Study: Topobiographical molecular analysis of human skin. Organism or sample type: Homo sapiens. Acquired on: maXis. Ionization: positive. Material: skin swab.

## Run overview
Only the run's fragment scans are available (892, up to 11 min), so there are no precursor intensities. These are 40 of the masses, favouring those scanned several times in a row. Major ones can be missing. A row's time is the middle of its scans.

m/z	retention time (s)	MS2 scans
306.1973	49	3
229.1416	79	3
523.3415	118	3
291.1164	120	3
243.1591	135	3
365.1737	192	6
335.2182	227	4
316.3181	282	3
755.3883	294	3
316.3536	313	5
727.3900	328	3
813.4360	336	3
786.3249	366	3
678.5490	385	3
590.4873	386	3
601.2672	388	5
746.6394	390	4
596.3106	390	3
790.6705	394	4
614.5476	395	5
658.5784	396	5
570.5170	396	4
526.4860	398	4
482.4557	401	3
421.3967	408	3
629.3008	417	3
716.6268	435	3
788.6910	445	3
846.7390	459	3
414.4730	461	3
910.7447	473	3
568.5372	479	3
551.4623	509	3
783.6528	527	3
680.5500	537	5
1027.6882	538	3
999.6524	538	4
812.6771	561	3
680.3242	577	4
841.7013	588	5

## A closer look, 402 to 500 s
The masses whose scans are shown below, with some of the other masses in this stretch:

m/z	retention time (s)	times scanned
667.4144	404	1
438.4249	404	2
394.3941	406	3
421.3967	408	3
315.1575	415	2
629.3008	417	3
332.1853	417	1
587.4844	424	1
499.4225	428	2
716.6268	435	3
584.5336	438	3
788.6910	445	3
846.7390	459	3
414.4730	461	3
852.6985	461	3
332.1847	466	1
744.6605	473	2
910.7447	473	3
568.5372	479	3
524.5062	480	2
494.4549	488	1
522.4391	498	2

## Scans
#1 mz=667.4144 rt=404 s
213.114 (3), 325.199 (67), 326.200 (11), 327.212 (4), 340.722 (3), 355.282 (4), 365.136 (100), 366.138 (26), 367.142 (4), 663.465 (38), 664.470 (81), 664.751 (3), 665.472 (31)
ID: Tentative composition C38H60NaO8+. This ion alone may not settle the call.

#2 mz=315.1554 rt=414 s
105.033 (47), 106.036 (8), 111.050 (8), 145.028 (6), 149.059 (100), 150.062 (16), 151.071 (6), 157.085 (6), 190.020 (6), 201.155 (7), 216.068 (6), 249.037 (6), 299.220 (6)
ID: Tentative composition C17H24NaO4+.
Structure candidates for C17H24O4 [M+Na]+, most likely first: 2-octanoyloxyethyl benzoate, CCCCCCCC(=O)OCCOC(=O)c1ccccc1, p=20% | 2-(2-ethylhexanoyloxy)ethyl benzoate, CCCCC(CC)C(=O)OCCOC(=O)c1ccccc1, p=5% | not listed, p=75%
Fragment ions: 105.033 = C7H5O+ | 145.028 = C9H5O2+ | 149.059 = C9H9O2+ (loss of C8H15NaO2) | 151.071 = C7H12NaO2+ (loss of C10H12O2) | 157.085 = C8H13O3+ (loss of C9H11NaO)

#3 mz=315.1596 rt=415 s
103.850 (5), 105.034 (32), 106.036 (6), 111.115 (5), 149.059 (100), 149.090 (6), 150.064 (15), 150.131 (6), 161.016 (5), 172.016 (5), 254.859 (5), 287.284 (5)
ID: Tentative composition C19H23O4+. This ion alone may not settle the call.
Fragment ions: 105.034 = C7H5O+ | 111.115 = C8H15+ | 149.059 = C9H9O2+ (loss of C10H14O2)

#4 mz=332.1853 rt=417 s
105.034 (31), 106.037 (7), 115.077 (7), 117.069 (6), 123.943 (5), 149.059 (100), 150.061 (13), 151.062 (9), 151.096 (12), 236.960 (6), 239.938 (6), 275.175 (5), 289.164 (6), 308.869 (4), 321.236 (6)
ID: Tentative composition C19H26NO4+. Class: Benzene and substituted derivatives.
Fragment ions: 105.034 = C7H5O+ | 117.069 = C9H9+ | 149.059 = C9H9O2+ (loss of C10H17NO2) | 151.096 = C6H15O4+ (loss of C13H11N)

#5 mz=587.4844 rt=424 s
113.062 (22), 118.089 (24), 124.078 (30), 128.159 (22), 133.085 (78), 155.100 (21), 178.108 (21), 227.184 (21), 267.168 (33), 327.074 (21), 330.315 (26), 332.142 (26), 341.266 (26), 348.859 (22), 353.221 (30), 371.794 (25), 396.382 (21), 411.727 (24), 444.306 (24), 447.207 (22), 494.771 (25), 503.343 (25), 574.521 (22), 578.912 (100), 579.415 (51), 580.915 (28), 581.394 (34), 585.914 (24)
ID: Tentative composition C34H67O7+. A better scan would help confirm this.

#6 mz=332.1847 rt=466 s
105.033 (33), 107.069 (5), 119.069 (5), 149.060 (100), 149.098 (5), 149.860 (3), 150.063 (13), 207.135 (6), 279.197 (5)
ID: Tentative composition C19H26NO4+. A better scan would help confirm this.
Fragment ions: 105.033 = C7H5O+ | 107.069 = C4H11O3+ | 119.069 = C5H11O3+ | 149.060 = C9H9O2+ (loss of C10H17NO2) | 207.135 = C13H19O2+ (loss of C6H7NO2)

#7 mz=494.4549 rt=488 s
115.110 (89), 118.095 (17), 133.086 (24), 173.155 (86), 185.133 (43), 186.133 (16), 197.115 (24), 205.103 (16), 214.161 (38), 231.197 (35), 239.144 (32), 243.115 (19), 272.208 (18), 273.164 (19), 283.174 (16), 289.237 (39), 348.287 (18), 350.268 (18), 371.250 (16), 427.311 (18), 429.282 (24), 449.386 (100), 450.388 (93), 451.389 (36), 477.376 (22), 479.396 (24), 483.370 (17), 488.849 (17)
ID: Tentative composition C31H60NO3+. The call may need more than this one scan.

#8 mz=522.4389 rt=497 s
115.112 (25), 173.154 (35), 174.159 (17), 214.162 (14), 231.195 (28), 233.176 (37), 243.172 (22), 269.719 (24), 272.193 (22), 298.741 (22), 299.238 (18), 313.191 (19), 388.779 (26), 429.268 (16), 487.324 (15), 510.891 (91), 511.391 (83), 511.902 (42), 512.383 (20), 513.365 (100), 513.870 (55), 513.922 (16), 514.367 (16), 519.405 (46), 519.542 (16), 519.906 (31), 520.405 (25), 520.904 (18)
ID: Tentative composition C28H60NO7+. A better scan would help confirm this. Much of the strong signal is not assigned to this ion.

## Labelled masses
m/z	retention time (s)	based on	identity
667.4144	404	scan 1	tentatively C38H60NaO8+
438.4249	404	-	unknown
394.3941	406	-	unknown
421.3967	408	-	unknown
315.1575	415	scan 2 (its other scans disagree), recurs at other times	tentatively C17H24NaO4+ (perhaps background, or a peak's tail)
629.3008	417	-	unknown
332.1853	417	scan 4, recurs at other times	tentatively C19H26NO4+ (perhaps background, or a peak's tail)
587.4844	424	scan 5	tentatively C34H67O7+, in a PEG-type series, so probably a contaminant
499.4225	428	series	probably an ethoxylated polymer, one of a series with steps of C2H4O
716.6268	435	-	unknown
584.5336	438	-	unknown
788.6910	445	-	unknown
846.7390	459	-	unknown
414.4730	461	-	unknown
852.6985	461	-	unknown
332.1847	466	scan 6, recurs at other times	tentatively C19H26NO4+ (perhaps background, or a peak's tail)
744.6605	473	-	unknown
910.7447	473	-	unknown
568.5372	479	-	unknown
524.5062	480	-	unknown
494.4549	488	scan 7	tentatively C31H60NO3+
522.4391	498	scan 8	tentatively C28H60NO7+ (the spectrum may be mixed)